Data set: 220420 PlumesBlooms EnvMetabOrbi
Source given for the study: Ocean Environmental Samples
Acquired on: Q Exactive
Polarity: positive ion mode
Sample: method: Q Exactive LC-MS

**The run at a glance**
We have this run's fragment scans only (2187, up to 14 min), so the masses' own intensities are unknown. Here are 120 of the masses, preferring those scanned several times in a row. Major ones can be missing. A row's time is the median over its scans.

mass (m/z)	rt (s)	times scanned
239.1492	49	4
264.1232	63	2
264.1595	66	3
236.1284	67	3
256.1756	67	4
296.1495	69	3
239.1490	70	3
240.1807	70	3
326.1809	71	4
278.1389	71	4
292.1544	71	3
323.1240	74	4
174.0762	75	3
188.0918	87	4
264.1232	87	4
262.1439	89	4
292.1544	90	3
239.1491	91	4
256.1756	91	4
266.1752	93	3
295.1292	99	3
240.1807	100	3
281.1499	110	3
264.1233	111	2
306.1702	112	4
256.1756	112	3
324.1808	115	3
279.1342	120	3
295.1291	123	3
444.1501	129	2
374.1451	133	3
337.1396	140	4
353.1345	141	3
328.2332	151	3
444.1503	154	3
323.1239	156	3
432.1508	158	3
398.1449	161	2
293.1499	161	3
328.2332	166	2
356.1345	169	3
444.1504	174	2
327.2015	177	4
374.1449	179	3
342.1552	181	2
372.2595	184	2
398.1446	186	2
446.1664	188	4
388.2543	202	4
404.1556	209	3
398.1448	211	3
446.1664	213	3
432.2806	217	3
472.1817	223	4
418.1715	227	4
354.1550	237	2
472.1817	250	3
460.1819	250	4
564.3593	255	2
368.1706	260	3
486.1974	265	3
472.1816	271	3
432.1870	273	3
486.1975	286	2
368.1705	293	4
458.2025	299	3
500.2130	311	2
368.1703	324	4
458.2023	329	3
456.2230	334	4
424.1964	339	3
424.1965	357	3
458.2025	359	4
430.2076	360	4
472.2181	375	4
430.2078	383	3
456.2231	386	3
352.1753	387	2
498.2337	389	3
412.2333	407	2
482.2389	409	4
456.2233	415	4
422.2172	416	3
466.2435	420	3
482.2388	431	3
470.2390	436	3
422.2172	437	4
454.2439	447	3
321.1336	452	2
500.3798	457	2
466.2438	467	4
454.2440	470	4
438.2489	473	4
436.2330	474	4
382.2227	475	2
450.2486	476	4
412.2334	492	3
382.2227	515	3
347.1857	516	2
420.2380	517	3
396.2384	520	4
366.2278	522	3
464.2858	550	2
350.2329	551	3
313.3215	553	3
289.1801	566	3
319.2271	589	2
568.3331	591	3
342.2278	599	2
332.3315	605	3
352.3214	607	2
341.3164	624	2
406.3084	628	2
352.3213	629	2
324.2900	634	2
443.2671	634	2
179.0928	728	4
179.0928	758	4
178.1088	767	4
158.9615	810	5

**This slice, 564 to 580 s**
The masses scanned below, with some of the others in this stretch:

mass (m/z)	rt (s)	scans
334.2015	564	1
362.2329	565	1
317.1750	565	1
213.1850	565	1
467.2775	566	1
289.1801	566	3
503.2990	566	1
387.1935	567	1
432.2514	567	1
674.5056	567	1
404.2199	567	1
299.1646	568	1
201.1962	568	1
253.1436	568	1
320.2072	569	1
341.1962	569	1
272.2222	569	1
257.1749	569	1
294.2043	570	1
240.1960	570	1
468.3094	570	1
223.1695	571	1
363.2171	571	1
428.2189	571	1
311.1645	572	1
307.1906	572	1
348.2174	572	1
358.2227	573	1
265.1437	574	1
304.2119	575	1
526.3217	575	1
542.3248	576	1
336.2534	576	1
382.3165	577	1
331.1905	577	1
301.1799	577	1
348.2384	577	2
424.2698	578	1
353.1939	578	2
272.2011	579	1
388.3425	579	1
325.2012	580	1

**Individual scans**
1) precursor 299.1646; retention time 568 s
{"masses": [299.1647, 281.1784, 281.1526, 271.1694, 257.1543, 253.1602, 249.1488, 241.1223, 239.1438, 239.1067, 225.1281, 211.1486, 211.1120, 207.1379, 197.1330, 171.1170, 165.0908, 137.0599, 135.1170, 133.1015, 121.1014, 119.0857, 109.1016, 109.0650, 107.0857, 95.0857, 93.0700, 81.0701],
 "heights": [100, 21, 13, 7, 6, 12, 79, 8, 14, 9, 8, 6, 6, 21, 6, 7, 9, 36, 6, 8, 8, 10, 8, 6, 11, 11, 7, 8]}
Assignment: Ion formula C19H23O3+; adduct and structure open.
Peak formulas, by exact mass:
m/z 299.1647 precursor
m/z 271.1694 C18H23O2+
m/z 257.1543 C17H21O2+
m/z 249.1488 C15H21O3+
m/z 241.1223 C16H17O2+
m/z 239.1438 C17H19O+
m/z 239.1067 C16H15O2+
m/z 225.1281 C16H17O+
m/z 211.1486 C16H19+
m/z 211.1120 C15H15O+
m/z 207.1379 C13H19O2+
m/z 197.1330 C15H17+
m/z 171.1170 C13H15+
m/z 165.0908 C10H13O2+
m/z 137.0599 C8H9O2+
m/z 135.1170 C10H15+
m/z 133.1015 C10H13+
m/z 121.1014 C9H13+
m/z 119.0857 C9H11+
m/z 109.1016 C8H13+
m/z 109.0650 C7H9O+
m/z 107.0857 C8H11+
m/z 95.0857 C7H11+
m/z 93.0700 C7H9+
m/z 81.0701 C6H9+

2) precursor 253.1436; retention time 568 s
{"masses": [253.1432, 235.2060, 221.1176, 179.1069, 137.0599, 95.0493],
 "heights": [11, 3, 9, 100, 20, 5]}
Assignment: Ion C14H21O4+, likely [M+H]+ of C14H20O4; structure open.
Peak formulas, by exact mass:
m/z 253.1432 precursor
m/z 221.1176 C13H17O3+
m/z 179.1069 C11H15O2+
m/z 137.0599 C8H9O2+
m/z 95.0493 C6H7O+

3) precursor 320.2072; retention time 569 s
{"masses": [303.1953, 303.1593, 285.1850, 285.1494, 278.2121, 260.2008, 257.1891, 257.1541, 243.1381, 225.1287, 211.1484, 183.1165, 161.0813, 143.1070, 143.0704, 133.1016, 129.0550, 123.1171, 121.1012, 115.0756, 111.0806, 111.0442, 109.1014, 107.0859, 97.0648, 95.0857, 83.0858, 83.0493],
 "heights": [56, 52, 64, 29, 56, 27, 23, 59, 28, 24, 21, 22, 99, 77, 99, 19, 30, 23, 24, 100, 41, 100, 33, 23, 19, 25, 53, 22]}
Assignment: Ion C15H30NO6+, likely [M+NH4]+ of C15H26O6; structure open.
Peak formulas, by exact mass:
m/z 161.0813 C7H13O4+
m/z 143.1070 C8H15O2+
m/z 143.0704 C7H11O3+
m/z 133.1016 C10H13+
m/z 129.0550 C6H9O3+
m/z 123.1171 C9H15+
m/z 121.1012 C9H13+
m/z 115.0756 C6H11O2+
m/z 111.0806 C7H11O+
m/z 111.0442 C6H7O2+
m/z 109.1014 C8H13+
m/z 107.0859 C8H11+
m/z 97.0648 C6H9O+
m/z 95.0857 C7H11+
m/z 83.0858 C6H11+
m/z 83.0493 C5H7O+

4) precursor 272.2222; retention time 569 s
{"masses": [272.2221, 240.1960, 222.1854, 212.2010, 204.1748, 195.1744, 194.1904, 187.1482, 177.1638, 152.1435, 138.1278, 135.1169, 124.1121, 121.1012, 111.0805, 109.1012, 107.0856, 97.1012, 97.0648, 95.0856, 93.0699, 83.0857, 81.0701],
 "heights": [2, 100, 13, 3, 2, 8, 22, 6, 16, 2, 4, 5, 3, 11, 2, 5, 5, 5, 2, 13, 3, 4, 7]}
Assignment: Ion formula C15H30NO3+; adduct and structure open.
Peak formulas, by exact mass:
m/z 272.2221 precursor
m/z 240.1960 C14H26NO2+
m/z 222.1854 C14H24NO+
m/z 195.1744 C13H23O+
m/z 194.1904 C13H24N+
m/z 187.1482 C14H19+
m/z 177.1638 C13H21+
m/z 135.1169 C10H15+
m/z 121.1012 C9H13+
m/z 109.1012 C8H13+
m/z 107.0856 C8H11+
m/z 97.1012 C7H13+
m/z 95.0856 C7H11+
m/z 81.0701 C6H9+

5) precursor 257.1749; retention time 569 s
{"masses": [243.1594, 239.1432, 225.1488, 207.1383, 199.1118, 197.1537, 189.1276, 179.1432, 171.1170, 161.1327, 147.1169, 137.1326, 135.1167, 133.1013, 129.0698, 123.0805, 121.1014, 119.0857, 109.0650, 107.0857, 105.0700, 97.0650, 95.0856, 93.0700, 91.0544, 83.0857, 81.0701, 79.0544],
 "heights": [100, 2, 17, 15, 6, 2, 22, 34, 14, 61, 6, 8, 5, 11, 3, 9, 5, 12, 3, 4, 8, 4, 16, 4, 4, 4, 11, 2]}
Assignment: Ion formula C14H25O4+; adduct and structure open.
Peak formulas, by exact mass:
m/z 243.1594 C13H23O4+
m/z 225.1488 C13H21O3+
m/z 207.1383 C13H19O2+
m/z 189.1276 C13H17O+
m/z 179.1432 C12H19O+
m/z 171.1170 C13H15+
m/z 161.1327 C12H17+
m/z 147.1169 C11H15+
m/z 137.1326 C10H17+
m/z 135.1167 C10H15+
m/z 133.1013 C10H13+
m/z 123.0805 C8H11O+
m/z 121.1014 C9H13+
m/z 119.0857 C9H11+
m/z 105.0700 C8H9+
m/z 97.0650 C6H9O+
m/z 95.0856 C7H11+
m/z 93.0700 C7H9+
m/z 91.0544 C7H7+
m/z 83.0857 C6H11+
m/z 81.0701 C6H9+

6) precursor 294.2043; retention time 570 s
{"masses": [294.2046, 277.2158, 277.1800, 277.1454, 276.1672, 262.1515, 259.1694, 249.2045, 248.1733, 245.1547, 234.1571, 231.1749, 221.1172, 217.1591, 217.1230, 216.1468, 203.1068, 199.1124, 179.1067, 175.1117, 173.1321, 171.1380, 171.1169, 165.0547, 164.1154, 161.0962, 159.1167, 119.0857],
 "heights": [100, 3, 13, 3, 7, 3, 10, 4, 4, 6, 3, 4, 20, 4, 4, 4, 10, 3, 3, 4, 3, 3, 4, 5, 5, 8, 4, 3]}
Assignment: Ion formula C15H29NNaO3+; adduct and structure open. Another ion of the same compound would help confirm this.

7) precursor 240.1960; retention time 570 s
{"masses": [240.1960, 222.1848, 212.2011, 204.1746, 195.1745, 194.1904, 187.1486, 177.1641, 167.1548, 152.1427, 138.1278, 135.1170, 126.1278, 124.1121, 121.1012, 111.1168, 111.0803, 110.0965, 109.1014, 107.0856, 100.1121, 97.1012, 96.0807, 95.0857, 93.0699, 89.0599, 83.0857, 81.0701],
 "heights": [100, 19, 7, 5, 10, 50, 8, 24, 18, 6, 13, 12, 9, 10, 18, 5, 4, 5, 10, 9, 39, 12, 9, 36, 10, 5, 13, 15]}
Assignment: Ion formula C14H26NO2+; adduct and structure open.
Peak formulas, by exact mass:
m/z 240.1960 precursor
m/z 222.1848 C14H24NO+
m/z 212.2011 C13H26NO+
m/z 204.1746 C14H22N+
m/z 195.1745 C13H23O+
m/z 194.1904 C13H24N+
m/z 187.1486 C14H19+
m/z 177.1641 C13H21+
m/z 152.1427 C10H18N+
m/z 138.1278 C9H16N+
m/z 135.1170 C10H15+
m/z 126.1278 C8H16N+
m/z 124.1121 C8H14N+
m/z 121.1012 C9H13+
m/z 111.1168 C8H15+
m/z 111.0803 C7H11O+
m/z 110.0965 C7H12N+
m/z 109.1014 C8H13+
m/z 107.0856 C8H11+
m/z 100.1121 C6H14N+
m/z 97.1012 C7H13+
m/z 96.0807 C6H10N+
m/z 95.0857 C7H11+
m/z 93.0699 C7H9+
m/z 83.0857 C6H11+
m/z 81.0701 C6H9+

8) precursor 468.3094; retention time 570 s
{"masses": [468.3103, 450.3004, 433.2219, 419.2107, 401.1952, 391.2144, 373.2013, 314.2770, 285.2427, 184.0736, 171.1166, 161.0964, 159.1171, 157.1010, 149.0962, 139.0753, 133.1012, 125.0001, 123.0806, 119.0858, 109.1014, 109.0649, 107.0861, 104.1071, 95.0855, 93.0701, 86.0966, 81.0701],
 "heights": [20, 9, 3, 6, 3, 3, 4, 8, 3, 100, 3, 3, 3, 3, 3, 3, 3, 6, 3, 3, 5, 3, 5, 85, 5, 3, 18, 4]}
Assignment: Lipid: LPC 14:0 (C22H46NO7P, [M+H]+). The spectrum gives chain length, not branching or attachment site.
Peak formulas, by exact mass:
m/z 468.3103 precursor
m/z 184.0736 C5H15NO4P+
m/z 125.0001 C2H6O4P+
m/z 109.1014 C8H13+
m/z 107.0861 C8H11+
m/z 104.1071 C5H14NO+
m/z 95.0855 C7H11+
m/z 86.0966 C5H12N+
m/z 81.0701 C6H9+

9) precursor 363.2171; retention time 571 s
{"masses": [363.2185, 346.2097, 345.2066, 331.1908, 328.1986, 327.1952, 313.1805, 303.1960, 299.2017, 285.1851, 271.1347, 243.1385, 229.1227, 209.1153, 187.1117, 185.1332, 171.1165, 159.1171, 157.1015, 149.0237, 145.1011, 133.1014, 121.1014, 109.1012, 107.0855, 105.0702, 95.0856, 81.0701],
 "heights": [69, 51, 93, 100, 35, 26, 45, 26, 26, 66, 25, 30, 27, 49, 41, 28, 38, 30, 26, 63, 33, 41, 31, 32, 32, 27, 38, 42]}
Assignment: Ion C21H31O5+, likely [M+H]+ of C21H30O5; structure open.
Chance of each structure for C21H30O5 [M+H]+:
ludongnin G, COC1OCC2(C)CCCC3(COC(=O)C45CC(CCC43)C(C)C5=O)C12: 0.30
C=C1C2CCC3C(C2)(C(=O)OC2CCC(C)(C)C4C(OC)OCC243)C1O: 0.10
COC1C=C(CCC2(C)C(C)CCC3(C)C(C(=O)O)=CCCC32)C(=O)O1: 0.04
COC1CCC(C)C2CC(=O)C3(C=O)C(CC(=O)O)C(C)=CCC3C12C: 0.04
other: 0.52
Peak formulas, by exact mass:
m/z 363.2185 precursor
m/z 345.2066 C21H29O4+
m/z 331.1908 C20H27O4+
m/z 327.1952 C21H27O3+
m/z 313.1805 C20H25O3+
m/z 303.1960 C19H27O3+
m/z 299.2017 C20H27O2+
m/z 285.1851 C19H25O2+
m/z 243.1385 C16H19O2+
m/z 229.1227 C15H17O2+
m/z 187.1117 C13H15O+
m/z 185.1332 C14H17+
m/z 171.1165 C13H15+
m/z 159.1171 C12H15+
m/z 157.1015 C12H13+
m/z 149.0237 C8H5O3+
m/z 145.1011 C11H13+
m/z 133.1014 C10H13+
m/z 121.1014 C9H13+
m/z 109.1012 C8H13+
m/z 107.0855 C8H11+
m/z 105.0702 C8H9+
m/z 95.0856 C7H11+
m/z 81.0701 C6H9+

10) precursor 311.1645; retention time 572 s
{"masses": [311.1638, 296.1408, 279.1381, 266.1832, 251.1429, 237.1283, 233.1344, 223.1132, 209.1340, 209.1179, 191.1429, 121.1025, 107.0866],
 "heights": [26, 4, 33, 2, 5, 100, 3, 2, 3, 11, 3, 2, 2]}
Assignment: Ion formula C20H23O3+; adduct and structure open.
Peak formulas, by exact mass:
m/z 311.1638 precursor
m/z 279.1381 C19H19O2+
m/z 251.1429 C18H19O+
m/z 237.1283 C17H17O+
m/z 209.1179 C12H17O3+

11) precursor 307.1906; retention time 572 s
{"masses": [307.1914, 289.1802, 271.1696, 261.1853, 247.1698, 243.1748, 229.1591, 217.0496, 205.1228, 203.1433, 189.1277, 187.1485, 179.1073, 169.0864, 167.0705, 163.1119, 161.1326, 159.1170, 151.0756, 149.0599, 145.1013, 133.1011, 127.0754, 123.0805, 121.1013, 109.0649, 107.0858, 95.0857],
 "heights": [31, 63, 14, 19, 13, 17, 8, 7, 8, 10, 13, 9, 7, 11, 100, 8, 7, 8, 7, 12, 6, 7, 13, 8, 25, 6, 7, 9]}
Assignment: Ion formula C18H27O4+; adduct and structure open.
Peak formulas, by exact mass:
m/z 307.1914 precursor
m/z 289.1802 C18H25O3+
m/z 271.1696 C18H23O2+
m/z 261.1853 C17H25O2+
m/z 247.1698 C16H23O2+
m/z 243.1748 C17H23O+
m/z 229.1591 C16H21O+
m/z 205.1228 C13H17O2+
m/z 203.1433 C14H19O+
m/z 189.1277 C13H17O+
m/z 187.1485 C14H19+
m/z 179.1073 C11H15O2+
m/z 169.0864 C9H13O3+
m/z 167.0705 C9H11O3+
m/z 163.1119 C11H15O+
m/z 161.1326 C12H17+
m/z 159.1170 C12H15+
m/z 151.0756 C9H11O2+
m/z 149.0599 C9H9O2+
m/z 145.1013 C11H13+
m/z 133.1011 C10H13+
m/z 127.0754 C7H11O2+
m/z 123.0805 C8H11O+
m/z 121.1013 C9H13+
m/z 109.0649 C7H9O+
m/z 107.0858 C8H11+
m/z 95.0857 C7H11+

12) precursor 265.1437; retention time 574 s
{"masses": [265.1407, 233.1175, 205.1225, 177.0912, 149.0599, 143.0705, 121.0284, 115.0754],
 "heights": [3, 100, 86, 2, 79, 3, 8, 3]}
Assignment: Ion formula C15H21O4+; adduct and structure open. Likely class: Organooxygen compounds.
Peak formulas, by exact mass:
m/z 265.1407 precursor
m/z 233.1175 C14H17O3+
m/z 205.1225 C13H17O2+
m/z 149.0599 C9H9O2+
m/z 121.0284 C7H5O2+

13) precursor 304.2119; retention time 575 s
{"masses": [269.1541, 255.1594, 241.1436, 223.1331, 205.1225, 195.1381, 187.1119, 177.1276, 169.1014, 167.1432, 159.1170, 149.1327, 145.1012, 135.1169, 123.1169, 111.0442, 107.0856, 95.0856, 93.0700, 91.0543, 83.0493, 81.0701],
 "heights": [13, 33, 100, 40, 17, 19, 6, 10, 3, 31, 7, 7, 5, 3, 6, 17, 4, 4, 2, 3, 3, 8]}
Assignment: Ion C15H30NO5+, likely [M+NH4]+ of C15H26O5; structure open.
Peak formulas, by exact mass:
m/z 255.1594 C14H23O4+
m/z 241.1436 C13H21O4+
m/z 223.1331 C13H19O3+
m/z 205.1225 C13H17O2+
m/z 195.1381 C12H19O2+
m/z 187.1119 C13H15O+
m/z 177.1276 C12H17O+
m/z 167.1432 C11H19O+
m/z 159.1170 C12H15+
m/z 149.1327 C11H17+
m/z 145.1012 C11H13+
m/z 123.1169 C9H15+
m/z 111.0442 C6H7O2+
m/z 81.0701 C6H9+

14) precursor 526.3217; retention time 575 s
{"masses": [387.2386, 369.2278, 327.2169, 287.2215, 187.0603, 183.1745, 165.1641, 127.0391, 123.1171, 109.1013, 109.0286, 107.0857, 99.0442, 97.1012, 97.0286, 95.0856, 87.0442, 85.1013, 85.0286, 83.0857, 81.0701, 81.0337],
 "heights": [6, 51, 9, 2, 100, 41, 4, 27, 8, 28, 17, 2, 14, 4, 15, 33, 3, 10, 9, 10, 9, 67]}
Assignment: Tentative composition C24H48NO11+.
Peak formulas, by exact mass:
m/z 187.0603 C8H11O5+
m/z 183.1745 C12H23O+
m/z 127.0391 C6H7O3+
m/z 123.1171 C9H15+
m/z 109.1013 C8H13+
m/z 109.0286 C6H5O2+
m/z 99.0442 C5H7O2+
m/z 97.1012 C7H13+
m/z 97.0286 C5H5O2+
m/z 95.0856 C7H11+
m/z 85.1013 C6H13+
m/z 85.0286 C4H5O2+
m/z 83.0857 C6H11+
m/z 81.0701 C6H9+
m/z 81.0337 C5H5O+

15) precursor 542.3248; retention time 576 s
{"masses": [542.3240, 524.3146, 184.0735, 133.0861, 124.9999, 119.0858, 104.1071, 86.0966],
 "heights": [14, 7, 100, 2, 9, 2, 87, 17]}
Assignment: LPC 20:5, C28H48NO7P, [M+H]+; lysophosphatidylcholine by its class-specific fragments.
Peak formulas, by exact mass:
m/z 542.3240 precursor
m/z 524.3146 C28H47NO6P+
m/z 184.0735 C5H15NO4P+
m/z 124.9999 C2H6O4P+
m/z 104.1071 C5H14NO+
m/z 86.0966 C5H12N+

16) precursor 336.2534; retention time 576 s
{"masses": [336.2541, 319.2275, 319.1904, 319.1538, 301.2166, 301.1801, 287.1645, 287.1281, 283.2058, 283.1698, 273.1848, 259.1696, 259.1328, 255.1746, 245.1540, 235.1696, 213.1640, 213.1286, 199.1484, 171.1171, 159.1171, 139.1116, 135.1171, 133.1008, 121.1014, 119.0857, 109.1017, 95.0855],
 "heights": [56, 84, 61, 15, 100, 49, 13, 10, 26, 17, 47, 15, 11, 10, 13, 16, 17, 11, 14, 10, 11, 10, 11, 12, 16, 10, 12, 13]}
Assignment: Ion C20H34NO3+, likely [M+NH4]+ of C20H30O3; structure open.
Peak formulas, by exact mass:
m/z 336.2541 precursor
m/z 319.2275 C20H31O3+
m/z 301.2166 C20H29O2+
m/z 283.2058 C20H27O+
m/z 273.1848 C18H25O2+
m/z 259.1696 C17H23O2+
m/z 255.1746 C18H23O+
m/z 235.1696 C15H23O2+
m/z 171.1171 C13H15+
m/z 159.1171 C12H15+
m/z 139.1116 C9H15O+
m/z 135.1171 C10H15+
m/z 133.1008 C10H13+
m/z 121.1014 C9H13+
m/z 119.0857 C9H11+
m/z 109.1017 C8H13+
m/z 95.0855 C7H11+

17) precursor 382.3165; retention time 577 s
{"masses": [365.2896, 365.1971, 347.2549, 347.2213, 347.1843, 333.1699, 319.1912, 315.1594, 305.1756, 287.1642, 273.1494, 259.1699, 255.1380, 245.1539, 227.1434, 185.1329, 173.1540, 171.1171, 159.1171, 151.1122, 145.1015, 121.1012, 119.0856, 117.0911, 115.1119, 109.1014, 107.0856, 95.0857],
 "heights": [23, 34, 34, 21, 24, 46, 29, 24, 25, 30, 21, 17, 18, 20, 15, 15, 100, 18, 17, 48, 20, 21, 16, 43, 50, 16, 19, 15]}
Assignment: Ion C19H44NO6+, likely [M+NH4]+ of C19H40O6; structure open. Likely class: Organooxygen compounds.
Peak formulas, by exact mass:
m/z 365.2896 C19H41O6+
m/z 185.1329 C14H17+
m/z 173.1540 C10H21O2+
m/z 171.1171 C13H15+
m/z 159.1171 C12H15+
m/z 151.1122 C10H15O+
m/z 145.1015 C11H13+
m/z 121.1012 C9H13+
m/z 119.0856 C9H11+
m/z 117.0911 C6H13O2+
m/z 115.1119 C7H15O+
m/z 109.1014 C8H13+
m/z 107.0856 C8H11+
m/z 95.0857 C7H11+

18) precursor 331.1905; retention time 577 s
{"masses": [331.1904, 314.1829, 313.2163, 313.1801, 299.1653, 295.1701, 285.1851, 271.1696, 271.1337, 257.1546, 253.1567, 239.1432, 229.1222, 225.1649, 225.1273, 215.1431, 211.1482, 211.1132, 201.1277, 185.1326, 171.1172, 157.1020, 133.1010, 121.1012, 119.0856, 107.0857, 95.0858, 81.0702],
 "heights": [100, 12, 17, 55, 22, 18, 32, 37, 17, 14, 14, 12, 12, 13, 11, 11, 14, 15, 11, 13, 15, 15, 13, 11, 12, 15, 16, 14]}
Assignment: Ion formula C20H27O4+; adduct and structure open.
Peak formulas, by exact mass:
m/z 331.1904 precursor
m/z 313.1801 C20H25O3+
m/z 299.1653 C19H23O3+
m/z 295.1701 C20H23O2+
m/z 285.1851 C19H25O2+
m/z 271.1696 C18H23O2+
m/z 271.1337 C17H19O3+
m/z 257.1546 C17H21O2+
m/z 239.1432 C17H19O+
m/z 229.1222 C15H17O2+
m/z 225.1649 C17H21+
m/z 225.1273 C16H17O+
m/z 215.1431 C15H19O+
m/z 211.1482 C16H19+
m/z 201.1277 C14H17O+
m/z 185.1326 C14H17+
m/z 171.1172 C13H15+
m/z 157.1020 C12H13+
m/z 133.1010 C10H13+
m/z 121.1012 C9H13+
m/z 119.0856 C9H11+
m/z 107.0857 C8H11+
m/z 95.0858 C7H11+
m/z 81.0702 C6H9+

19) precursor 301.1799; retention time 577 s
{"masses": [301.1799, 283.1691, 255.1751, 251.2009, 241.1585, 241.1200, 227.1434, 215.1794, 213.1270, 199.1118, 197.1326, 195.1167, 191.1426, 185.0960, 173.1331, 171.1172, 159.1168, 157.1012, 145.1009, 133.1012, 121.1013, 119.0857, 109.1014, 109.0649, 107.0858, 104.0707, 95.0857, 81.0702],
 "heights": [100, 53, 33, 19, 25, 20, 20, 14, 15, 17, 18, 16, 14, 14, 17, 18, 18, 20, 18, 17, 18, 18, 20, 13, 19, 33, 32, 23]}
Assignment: Ion formula C19H25O3+; adduct and structure open.
Peak formulas, by exact mass:
m/z 301.1799 precursor
m/z 283.1691 C19H23O2+
m/z 255.1751 C18H23O+
m/z 241.1585 C17H21O+
m/z 227.1434 C16H19O+
m/z 215.1794 C16H23+
m/z 213.1270 C15H17O+
m/z 199.1118 C14H15O+
m/z 197.1326 C15H17+
m/z 195.1167 C15H15+
m/z 191.1426 C13H19O+
m/z 185.0960 C13H13O+
m/z 173.1331 C13H17+
m/z 171.1172 C13H15+
m/z 159.1168 C12H15+
m/z 157.1012 C12H13+
m/z 145.1009 C11H13+
m/z 133.1012 C10H13+
m/z 121.1013 C9H13+
m/z 119.0857 C9H11+
m/z 109.1014 C8H13+
m/z 109.0649 C7H9O+
m/z 107.0858 C8H11+
m/z 95.0857 C7H11+
m/z 81.0702 C6H9+

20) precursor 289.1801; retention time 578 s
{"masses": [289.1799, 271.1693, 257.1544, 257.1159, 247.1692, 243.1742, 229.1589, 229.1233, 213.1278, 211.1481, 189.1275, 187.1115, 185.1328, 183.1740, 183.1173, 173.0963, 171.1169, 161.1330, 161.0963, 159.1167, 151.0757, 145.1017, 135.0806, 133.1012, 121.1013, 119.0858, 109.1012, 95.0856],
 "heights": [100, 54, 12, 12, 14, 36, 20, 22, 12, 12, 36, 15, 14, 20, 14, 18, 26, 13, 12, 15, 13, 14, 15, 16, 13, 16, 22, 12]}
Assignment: Ion formula C18H25O3+; adduct and structure open.
Peak formulas, by exact mass:
m/z 289.1799 precursor
m/z 271.1693 C18H23O2+
m/z 257.1544 C17H21O2+
m/z 247.1692 C16H23O2+
m/z 243.1742 C17H23O+
m/z 229.1589 C16H21O+
m/z 229.1233 C15H17O2+
m/z 213.1278 C15H17O+
m/z 211.1481 C16H19+
m/z 189.1275 C13H17O+
m/z 187.1115 C13H15O+
m/z 185.1328 C14H17+
m/z 183.1173 C14H15+
m/z 173.0963 C12H13O+
m/z 171.1169 C13H15+
m/z 161.1330 C12H17+
m/z 161.0963 C11H13O+
m/z 159.1167 C12H15+
m/z 151.0757 C9H11O2+
m/z 145.1017 C11H13+
m/z 135.0806 C9H11O+
m/z 133.1012 C10H13+
m/z 121.1013 C9H13+
m/z 119.0858 C9H11+
m/z 109.1012 C8H13+
m/z 95.0856 C7H11+

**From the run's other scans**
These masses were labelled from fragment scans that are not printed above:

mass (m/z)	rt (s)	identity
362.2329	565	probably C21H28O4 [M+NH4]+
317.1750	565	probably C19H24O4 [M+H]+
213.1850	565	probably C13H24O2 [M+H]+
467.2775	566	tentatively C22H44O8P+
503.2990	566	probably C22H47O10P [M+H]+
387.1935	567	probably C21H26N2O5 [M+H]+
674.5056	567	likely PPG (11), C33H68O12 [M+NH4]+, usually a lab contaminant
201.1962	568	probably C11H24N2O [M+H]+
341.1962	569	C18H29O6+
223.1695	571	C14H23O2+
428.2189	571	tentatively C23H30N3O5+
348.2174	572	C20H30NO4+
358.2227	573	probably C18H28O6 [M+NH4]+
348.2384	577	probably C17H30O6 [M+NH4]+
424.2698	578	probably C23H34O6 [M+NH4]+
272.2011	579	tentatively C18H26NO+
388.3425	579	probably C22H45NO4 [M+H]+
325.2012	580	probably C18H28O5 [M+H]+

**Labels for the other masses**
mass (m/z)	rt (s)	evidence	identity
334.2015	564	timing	probably [M+NH4]+ of the molecule that gives 317.1750 (C19H24O4)
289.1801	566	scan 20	C18H25O3+
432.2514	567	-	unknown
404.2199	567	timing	probably [M+NH4]+ of the molecule that gives 387.1935 (C21H26N2O5)
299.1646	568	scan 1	C19H23O3+
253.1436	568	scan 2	probably C14H20O4 [M+H]+
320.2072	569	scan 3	probably C15H26O6 [M+NH4]+
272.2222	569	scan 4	C15H30NO3+
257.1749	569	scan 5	C14H25O4+
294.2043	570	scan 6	probably C15H29NNaO3+
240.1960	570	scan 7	C14H26NO2+
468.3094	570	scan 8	LPC 14:0, C22H46NO7P [M+H]+
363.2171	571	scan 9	probably C21H30O5 [M+H]+
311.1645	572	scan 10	C20H23O3+
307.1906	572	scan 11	C18H27O4+
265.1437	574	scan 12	C15H21O4+
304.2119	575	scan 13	probably C15H26O5 [M+NH4]+
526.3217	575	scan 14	tentatively C24H48NO11+
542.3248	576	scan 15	LPC 20:5, C28H48NO7P [M+H]+
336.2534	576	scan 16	probably C20H30O3 [M+NH4]+
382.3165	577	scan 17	probably C19H40O6 [M+NH4]+
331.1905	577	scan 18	C20H27O4+
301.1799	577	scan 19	C19H25O3+
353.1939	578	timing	probably [M+Na]+ of the molecule that gives 348.2384 (C17H30O6)

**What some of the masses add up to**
- At 565 s, 2 masses probably come from one molecule, C19H24O4: 317.1750 [M+H]+ and 334.2015 [M+NH4]+.
- At 567 s, 2 masses probably come from one molecule, C21H26N2O5: 387.1935 [M+H]+ and 404.2199 [M+NH4]+.
- At 577 s, 2 masses probably come from one molecule, C17H30O6: 348.2384 [M+NH4]+ and 353.1939 [M+Na]+.